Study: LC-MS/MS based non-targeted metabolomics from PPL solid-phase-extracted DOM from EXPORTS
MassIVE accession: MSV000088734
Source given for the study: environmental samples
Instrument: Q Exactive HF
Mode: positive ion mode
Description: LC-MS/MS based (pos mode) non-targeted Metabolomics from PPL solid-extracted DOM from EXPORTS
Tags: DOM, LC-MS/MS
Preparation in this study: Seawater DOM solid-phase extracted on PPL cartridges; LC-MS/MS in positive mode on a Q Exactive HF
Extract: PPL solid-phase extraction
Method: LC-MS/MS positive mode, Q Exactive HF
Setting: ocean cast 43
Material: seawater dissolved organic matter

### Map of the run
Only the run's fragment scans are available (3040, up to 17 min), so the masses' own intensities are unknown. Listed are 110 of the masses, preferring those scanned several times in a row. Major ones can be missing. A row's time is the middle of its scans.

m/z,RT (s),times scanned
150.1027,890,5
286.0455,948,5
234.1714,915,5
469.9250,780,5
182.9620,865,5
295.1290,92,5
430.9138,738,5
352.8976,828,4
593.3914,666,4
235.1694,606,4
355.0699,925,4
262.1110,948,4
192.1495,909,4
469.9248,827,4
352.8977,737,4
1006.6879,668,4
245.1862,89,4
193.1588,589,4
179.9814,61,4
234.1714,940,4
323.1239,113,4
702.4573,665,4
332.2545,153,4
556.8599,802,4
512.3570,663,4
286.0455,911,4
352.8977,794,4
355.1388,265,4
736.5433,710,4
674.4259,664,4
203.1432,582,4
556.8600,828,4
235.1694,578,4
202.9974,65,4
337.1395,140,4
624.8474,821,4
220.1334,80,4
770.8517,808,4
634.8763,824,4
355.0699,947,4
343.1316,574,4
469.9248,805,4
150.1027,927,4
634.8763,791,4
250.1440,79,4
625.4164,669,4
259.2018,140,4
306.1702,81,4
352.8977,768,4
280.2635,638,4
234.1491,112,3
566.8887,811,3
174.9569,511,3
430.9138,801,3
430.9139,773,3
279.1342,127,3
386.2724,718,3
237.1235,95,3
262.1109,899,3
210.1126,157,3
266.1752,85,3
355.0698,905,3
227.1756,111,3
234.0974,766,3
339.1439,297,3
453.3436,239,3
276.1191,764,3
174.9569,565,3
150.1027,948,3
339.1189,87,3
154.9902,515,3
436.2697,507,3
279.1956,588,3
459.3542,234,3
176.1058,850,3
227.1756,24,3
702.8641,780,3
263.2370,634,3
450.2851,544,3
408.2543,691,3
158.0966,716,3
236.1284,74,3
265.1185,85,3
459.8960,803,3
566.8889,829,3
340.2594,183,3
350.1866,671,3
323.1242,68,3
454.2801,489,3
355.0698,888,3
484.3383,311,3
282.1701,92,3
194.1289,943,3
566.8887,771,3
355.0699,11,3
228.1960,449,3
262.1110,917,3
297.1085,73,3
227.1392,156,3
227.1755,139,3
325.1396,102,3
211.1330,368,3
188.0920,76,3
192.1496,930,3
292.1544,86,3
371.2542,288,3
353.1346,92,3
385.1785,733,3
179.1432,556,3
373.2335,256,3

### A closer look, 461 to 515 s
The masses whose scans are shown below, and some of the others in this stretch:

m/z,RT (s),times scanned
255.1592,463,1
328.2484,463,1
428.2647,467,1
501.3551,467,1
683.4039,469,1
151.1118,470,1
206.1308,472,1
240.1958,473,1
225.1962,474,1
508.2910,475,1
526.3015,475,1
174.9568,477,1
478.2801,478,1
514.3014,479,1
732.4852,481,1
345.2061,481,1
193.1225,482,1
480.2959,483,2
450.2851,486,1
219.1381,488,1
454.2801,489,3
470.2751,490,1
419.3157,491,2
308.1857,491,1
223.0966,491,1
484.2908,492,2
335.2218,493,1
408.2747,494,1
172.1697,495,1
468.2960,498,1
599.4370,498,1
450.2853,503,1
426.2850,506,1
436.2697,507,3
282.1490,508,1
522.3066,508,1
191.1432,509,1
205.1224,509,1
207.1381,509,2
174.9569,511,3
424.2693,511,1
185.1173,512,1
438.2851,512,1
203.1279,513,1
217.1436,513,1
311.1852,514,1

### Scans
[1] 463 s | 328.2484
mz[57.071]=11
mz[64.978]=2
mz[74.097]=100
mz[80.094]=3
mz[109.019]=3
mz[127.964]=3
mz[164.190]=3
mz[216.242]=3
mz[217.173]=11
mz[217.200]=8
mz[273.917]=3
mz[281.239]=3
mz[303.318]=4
Ion formula C18H34NO4+; adduct and structure open. A better scan would help confirm this.
Peaks: m/z 57.071 C4H9+; m/z 74.097 C4H12N+

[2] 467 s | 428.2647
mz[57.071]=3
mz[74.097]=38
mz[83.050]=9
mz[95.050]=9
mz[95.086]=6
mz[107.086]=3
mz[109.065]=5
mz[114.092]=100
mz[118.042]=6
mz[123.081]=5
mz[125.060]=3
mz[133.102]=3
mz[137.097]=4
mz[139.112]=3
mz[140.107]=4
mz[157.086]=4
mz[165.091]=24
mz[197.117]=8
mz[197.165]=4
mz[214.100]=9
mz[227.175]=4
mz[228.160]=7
Ion formula C22H38NO7+; adduct and structure open. A better scan would help confirm this.
Peaks: m/z 74.097 C4H12N+; m/z 83.050 C5H7O+; m/z 95.050 C6H7O+; m/z 95.086 C7H11+; m/z 109.065 C7H9O+; m/z 114.092 C6H12NO+; m/z 123.081 C8H11O+; m/z 137.097 C9H13O+; m/z 140.107 C8H14NO+; m/z 157.086 C8H13O3+; m/z 165.091 C10H13O2+; m/z 197.117 C11H17O3+; m/z 228.160 C12H22NO3+

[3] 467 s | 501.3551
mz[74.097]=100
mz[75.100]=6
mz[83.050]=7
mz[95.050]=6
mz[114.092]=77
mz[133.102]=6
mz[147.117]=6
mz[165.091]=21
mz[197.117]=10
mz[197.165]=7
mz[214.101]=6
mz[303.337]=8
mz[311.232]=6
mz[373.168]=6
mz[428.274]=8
Fragments with one fitting formula: 147.117 C11H15+, 133.102 C10H13+, 114.092 C6H12NO+, 95.050 C6H7O+, 83.050 C5H7O+, 74.097 C4H12N+. No confident formula. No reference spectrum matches.

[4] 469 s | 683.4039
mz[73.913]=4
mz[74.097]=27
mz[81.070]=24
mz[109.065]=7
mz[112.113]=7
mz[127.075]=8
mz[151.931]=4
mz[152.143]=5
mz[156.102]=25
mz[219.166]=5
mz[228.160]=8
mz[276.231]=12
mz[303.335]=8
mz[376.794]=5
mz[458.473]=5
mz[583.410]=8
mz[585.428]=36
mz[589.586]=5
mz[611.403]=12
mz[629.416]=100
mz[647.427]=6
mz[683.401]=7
Mass differences fit H3PO4 to 585.428. Fragments with one fitting formula: 156.102 C8H14NO2+, 112.113 C7H14N+, 109.065 C7H9O+, 81.070 C6H9+. No confident formula. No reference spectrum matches.

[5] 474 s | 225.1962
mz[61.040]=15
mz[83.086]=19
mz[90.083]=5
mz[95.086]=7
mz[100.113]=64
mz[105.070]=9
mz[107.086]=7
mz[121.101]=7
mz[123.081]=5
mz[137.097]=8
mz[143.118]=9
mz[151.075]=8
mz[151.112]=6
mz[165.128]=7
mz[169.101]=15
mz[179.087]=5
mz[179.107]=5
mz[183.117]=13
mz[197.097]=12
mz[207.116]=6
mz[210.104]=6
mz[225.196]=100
Likely Dicyclohexylurea, O=C(NC1CCCCC1)NC1CCCCC1 (C13H24N2O, [M+H]+).
Ranked candidates for C13H24N2O [M+H]+: Dicyclohexylurea, O=C(NC1CCCCC1)NC1CCCCC1: 78%; other: 22%
Peaks: m/z 83.086 C6H11+; m/z 95.086 C7H11+; m/z 100.113 C6H14N+; m/z 105.070 C8H9+; m/z 107.086 C8H11+; m/z 121.101 C9H13+; m/z 123.081 C8H11O+; m/z 137.097 C9H13O+ (C4H12N2 lost); m/z 143.118 C7H15N2O+ (C6H10 lost); m/z 151.112 C10H15O+ (C3H10N2 lost); m/z 165.128 C11H17O+ (C2H8N2 lost); m/z 225.196 C13H25N2O+ precursor

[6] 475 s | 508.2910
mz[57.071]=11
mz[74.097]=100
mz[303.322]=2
Likely formula C27H41NO8 ([M+H]+, ion C27H42NO8+). A better scan would help confirm this.
Ranked candidates for C27H41NO8 [M+H]+: CCCCCC(=O)OC(Cc1ccc(OC(=O)C(C)C)c(OC(=O)C(C)C)c1)(NC(C)CC)C(=O)O: 7%; CCCC(=O)OC(Cc1ccc(OC(=O)C(C)CC)c(OC(=O)C(C)CC)c1)(NC(C)CC)C(=O)O: 3%; CCC(C)NC(Cc1ccc(OC(=O)C(C)C)c(OC(=O)C(C)C)c1)(OC(=O)CC(C)(C)C)C(=O)O: 3%; other: 87%
Peaks: m/z 57.071 C4H9+; m/z 74.097 C4H12N+

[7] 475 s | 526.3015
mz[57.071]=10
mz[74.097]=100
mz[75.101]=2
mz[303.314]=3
Best ion formula, uncertain: C27H44NO9+. This ion alone may not settle the call.
Peaks: m/z 57.071 C4H9+; m/z 74.097 C4H12N+

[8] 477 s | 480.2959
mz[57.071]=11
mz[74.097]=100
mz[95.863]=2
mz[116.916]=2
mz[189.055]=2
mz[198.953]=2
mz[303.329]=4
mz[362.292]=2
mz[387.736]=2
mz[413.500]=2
Tentative formulas, best first: C26H42NO7+, score 0.75. Assuming C26H42NO7+: assigned ions: 74.097 C4H12N+, 57.071 C4H9+. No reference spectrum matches.

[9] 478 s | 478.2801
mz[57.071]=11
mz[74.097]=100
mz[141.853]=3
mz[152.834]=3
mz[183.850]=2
Best ion formula, uncertain: C26H40NO7+.
Peaks: m/z 57.071 C4H9+; m/z 74.097 C4H12N+

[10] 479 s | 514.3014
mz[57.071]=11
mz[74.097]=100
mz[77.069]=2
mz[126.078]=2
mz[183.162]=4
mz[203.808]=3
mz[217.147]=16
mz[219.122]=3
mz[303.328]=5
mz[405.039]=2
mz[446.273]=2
Fragments with one fitting formula: 74.097 C4H12N+, 57.071 C4H9+. No confident formula. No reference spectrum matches.

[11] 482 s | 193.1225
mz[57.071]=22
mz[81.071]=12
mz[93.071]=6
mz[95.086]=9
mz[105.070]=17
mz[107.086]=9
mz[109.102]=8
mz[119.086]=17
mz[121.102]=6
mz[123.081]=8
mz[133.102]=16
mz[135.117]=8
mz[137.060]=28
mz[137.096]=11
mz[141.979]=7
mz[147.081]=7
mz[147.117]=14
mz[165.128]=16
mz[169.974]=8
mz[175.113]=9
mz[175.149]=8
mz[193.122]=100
Likely formula C12H16O2 ([M+H]+, ion C12H17O2+).
Peaks: m/z 57.071 C4H9+; m/z 81.071 C6H9+; m/z 93.071 C7H9+; m/z 95.086 C7H11+ (C5H6O2 lost); m/z 105.070 C8H9+ (C4H8O2 lost); m/z 107.086 C8H11+ (C4H6O2 lost); m/z 109.102 C8H13+ (C4H4O2 lost); m/z 119.086 C9H11+ (C3H6O2 lost); m/z 121.102 C9H13+ (C3H4O2 lost); m/z 123.081 C8H11O+ (C4H6O lost); m/z 133.102 C10H13+ (C2H4O2 lost); m/z 135.117 C10H15+ (C2H2O2 lost); m/z 137.060 C8H9O2+ (C4H8 lost); m/z 137.096 C9H13O+ (C3H4O lost); m/z 147.081 C10H11O+ (C2H6O lost); m/z 147.117 C11H15+ (CH2O2 lost); m/z 165.128 C11H17O+ (CO lost); m/z 175.113 C12H15O+ (H2O lost); m/z 193.122 C12H17O2+ precursor

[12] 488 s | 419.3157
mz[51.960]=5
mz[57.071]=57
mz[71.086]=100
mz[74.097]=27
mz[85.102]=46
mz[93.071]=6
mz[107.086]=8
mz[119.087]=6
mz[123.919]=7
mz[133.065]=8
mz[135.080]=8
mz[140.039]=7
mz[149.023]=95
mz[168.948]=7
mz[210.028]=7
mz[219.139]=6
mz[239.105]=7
Likely formula C26H42O4 ([M+H]+, ion C26H43O4+).
Peaks: m/z 57.071 C4H9+; m/z 71.086 C5H11+; m/z 85.102 C6H13+; m/z 93.071 C7H9+; m/z 107.086 C8H11+; m/z 119.087 C9H11+; m/z 133.065 C9H9O+; m/z 135.080 C9H11O+; m/z 149.023 C8H5O3+; m/z 219.139 C14H19O2+

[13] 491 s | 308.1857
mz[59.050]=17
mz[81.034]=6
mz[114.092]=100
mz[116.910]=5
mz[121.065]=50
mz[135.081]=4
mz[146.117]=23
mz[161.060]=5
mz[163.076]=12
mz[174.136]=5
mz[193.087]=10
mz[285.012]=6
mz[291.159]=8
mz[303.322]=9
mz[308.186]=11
Likely formula C17H25NO4 ([M+H]+, ion C17H26NO4+).
Ranked candidates for C17H25NO4 [M+H]+: COC(=O)CCCCCNC(=O)CCc1ccc(OC)cc1 (in silico): 13%; other: 87%
Peaks: m/z 59.050 C3H7O+; m/z 81.034 C5H5O+; m/z 114.092 C6H12NO+; m/z 121.065 C8H9O+; m/z 135.081 C9H11O+; m/z 146.117 C7H16NO2+; m/z 161.060 C10H9O2+; m/z 163.076 C10H11O2+; m/z 193.087 C11H13O3+; m/z 291.159 C17H23O4+ (NH3 lost); m/z 308.186 C17H26NO4+ precursor

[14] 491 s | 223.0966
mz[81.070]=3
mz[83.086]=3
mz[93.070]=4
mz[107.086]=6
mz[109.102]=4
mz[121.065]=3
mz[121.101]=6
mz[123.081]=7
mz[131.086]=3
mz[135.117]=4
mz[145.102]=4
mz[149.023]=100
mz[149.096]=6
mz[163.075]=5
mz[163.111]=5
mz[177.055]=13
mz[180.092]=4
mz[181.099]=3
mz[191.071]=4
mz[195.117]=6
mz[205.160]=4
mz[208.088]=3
Likely Diethyl phthalate, CCOC(=O)c1ccccc1C(=O)OCC (C12H14O4, [M+H]+).
Ranked candidates for C12H14O4 [M+H]+: Diethyl phthalate, CCOC(=O)c1ccccc1C(=O)OCC: 78%; other: 22%
Peaks: m/z 93.070 C7H9+; m/z 107.086 C8H11+; m/z 109.102 C8H13+; m/z 121.101 C9H13+; m/z 123.081 C8H11O+; m/z 135.117 C10H15+ (C2O4 lost); m/z 145.102 C11H13+ (CH2O4 lost); m/z 149.023 C8H5O3+ (C4H10O lost); m/z 149.096 C10H13O+ (C2H2O3 lost); m/z 163.075 C10H11O2+ (C2H4O2 lost); m/z 177.055 C10H9O3+ (C2H6O lost)

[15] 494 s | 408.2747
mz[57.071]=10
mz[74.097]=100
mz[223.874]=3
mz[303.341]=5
Best ion formula, uncertain: C23H38NO5+. This ion alone may not settle the call.
Peaks: m/z 57.071 C4H9+; m/z 74.097 C4H12N+

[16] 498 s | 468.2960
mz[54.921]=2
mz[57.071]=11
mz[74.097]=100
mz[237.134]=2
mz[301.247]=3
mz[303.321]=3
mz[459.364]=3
Best ion formula, uncertain: C25H42NO7+. This ion alone may not settle the call.
Peaks: m/z 57.071 C4H9+; m/z 74.097 C4H12N+

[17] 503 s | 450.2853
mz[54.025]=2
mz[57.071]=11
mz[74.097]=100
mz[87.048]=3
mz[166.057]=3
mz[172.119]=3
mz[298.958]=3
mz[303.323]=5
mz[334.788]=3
Best ion formula, uncertain: C25H40NO6+. A better scan would help confirm this.
Peaks: m/z 57.071 C4H9+

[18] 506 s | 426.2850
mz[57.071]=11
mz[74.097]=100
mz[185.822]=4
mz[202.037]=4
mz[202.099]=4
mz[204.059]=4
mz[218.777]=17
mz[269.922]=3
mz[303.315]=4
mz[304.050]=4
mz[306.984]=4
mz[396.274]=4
Ion formula C23H40NO6+; adduct and structure open. A better scan would help confirm this.
Peaks: m/z 57.071 C4H9+; m/z 74.097 C4H12N+

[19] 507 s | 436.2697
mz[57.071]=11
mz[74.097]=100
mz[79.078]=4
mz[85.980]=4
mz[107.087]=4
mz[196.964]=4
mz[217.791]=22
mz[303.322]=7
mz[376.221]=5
Fragments with one fitting formula: 74.097 C4H12N+, 57.071 C4H9+. Tentative formulas, best first: C24H38NO6+, score 0.50. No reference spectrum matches.

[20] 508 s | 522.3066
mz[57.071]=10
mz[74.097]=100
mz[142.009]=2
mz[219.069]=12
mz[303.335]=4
Tentatively CCC(C)NC(Cc1ccc(OC(=O)C(C)(C)C)c(OC(=O)C(C)(C)C)c1)(OC(=O)C(C)(C)C)C(=O)O or a related isomer (C28H43NO8, [M+H]+). A better scan would help confirm this.
Ranked candidates for C28H43NO8 [M+H]+: CCC(C)NC(Cc1ccc(OC(=O)C(C)(C)C)c(OC(=O)C(C)(C)C)c1)(OC(=O)C(C)(C)C)C(=O)O: 12%; other: 88%
Peaks: m/z 57.071 C4H9+; m/z 74.097 C4H12N+; m/z 219.069 C15H9NO+•

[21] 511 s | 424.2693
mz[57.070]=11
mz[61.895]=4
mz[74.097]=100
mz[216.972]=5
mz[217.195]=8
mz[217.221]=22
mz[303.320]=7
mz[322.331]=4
Best ion formula, uncertain: C23H38NO6+. This ion alone may not settle the call.
Peaks: m/z 57.070 C4H9+; m/z 74.097 C4H12N+; m/z 217.195 C16H25+

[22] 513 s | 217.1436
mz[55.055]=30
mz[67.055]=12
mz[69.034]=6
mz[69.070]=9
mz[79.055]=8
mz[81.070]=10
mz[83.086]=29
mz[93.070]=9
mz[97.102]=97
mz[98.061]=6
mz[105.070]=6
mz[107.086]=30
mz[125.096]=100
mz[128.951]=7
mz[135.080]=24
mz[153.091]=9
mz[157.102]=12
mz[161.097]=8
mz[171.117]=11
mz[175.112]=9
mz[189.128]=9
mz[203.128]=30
Likely formula C11H20O4 ([M+H]+, ion C11H21O4+).
Ranked candidates for C11H20O4 [M+H]+: Dimethyl azelate, COC(=O)CCCCCCCC(=O)OC: 16%; azelaic acid monoethyl ester, CCOC(=O)CCCCCCCC(=O)O: 7%; 10-Methoxy-10-oxodecanoic acid, COC(=O)CCCCCCCCC(=O)O: 6%; other: 71%
Peaks: m/z 55.055 C4H7+; m/z 67.055 C5H7+; m/z 69.034 C4H5O+; m/z 69.070 C5H9+; m/z 79.055 C6H7+; m/z 81.070 C6H9+; m/z 83.086 C6H11+; m/z 93.070 C7H9+; m/z 97.102 C7H13+; m/z 105.070 C8H9+; m/z 107.086 C8H11+; m/z 125.096 C8H13O+ (C3H8O3 lost); m/z 135.080 C9H11O+; m/z 153.091 C9H13O2+; m/z 203.128 C10H19O4+ (CH2 lost)

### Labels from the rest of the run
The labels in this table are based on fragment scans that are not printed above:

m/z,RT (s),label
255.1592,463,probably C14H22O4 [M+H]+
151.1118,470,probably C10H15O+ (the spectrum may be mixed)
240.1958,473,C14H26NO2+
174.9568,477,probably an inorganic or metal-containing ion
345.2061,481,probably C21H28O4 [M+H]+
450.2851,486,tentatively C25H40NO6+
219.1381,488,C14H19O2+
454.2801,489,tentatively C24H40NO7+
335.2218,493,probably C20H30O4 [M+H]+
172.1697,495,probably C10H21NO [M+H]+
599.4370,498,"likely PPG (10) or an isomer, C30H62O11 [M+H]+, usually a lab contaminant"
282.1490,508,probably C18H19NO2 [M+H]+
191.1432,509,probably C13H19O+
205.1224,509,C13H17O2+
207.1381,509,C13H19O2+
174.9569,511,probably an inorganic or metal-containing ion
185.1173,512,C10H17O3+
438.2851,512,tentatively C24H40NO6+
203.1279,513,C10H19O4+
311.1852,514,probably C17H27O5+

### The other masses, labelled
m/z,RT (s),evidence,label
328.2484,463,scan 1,probably C18H34NO4+
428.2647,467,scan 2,probably C22H38NO7+
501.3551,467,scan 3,unlabelled
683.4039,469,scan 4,unlabelled
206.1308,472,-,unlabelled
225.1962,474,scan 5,"likely Dicyclohexylurea, C13H24N2O [M+H]+, usually a lab contaminant"
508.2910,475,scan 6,probably C27H41NO8 [M+H]+
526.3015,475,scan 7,tentatively C27H44NO9+
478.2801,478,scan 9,tentatively C26H40NO7+
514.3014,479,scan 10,unlabelled
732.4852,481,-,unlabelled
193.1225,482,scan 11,probably C12H16O2 [M+H]+
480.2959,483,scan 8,unlabelled
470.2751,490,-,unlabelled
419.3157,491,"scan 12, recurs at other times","probably C26H42O4 [M+H]+ (perhaps background, or a peak's tail)"
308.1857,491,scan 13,probably C17H25NO4 [M+H]+
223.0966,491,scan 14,"likely Diethyl phthalate, C12H14O4 [M+H]+, usually a lab contaminant"
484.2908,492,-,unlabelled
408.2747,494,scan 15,tentatively C23H38NO5+
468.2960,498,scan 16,tentatively C25H42NO7+
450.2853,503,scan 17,tentatively C25H40NO6+
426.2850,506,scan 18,probably C23H40NO6+
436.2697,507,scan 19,unlabelled
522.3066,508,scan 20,"tentatively CCC(C)NC(Cc1ccc(OC(=O)C(C)(C)C)c(OC(=O)C(C)(C)C)c1)(OC(=O)C(C)(C)C)C(=O)O or an isomer, C28H43NO8 [M+H]+"
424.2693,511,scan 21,tentatively C23H38NO6+
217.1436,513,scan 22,probably C11H20O4 [M+H]+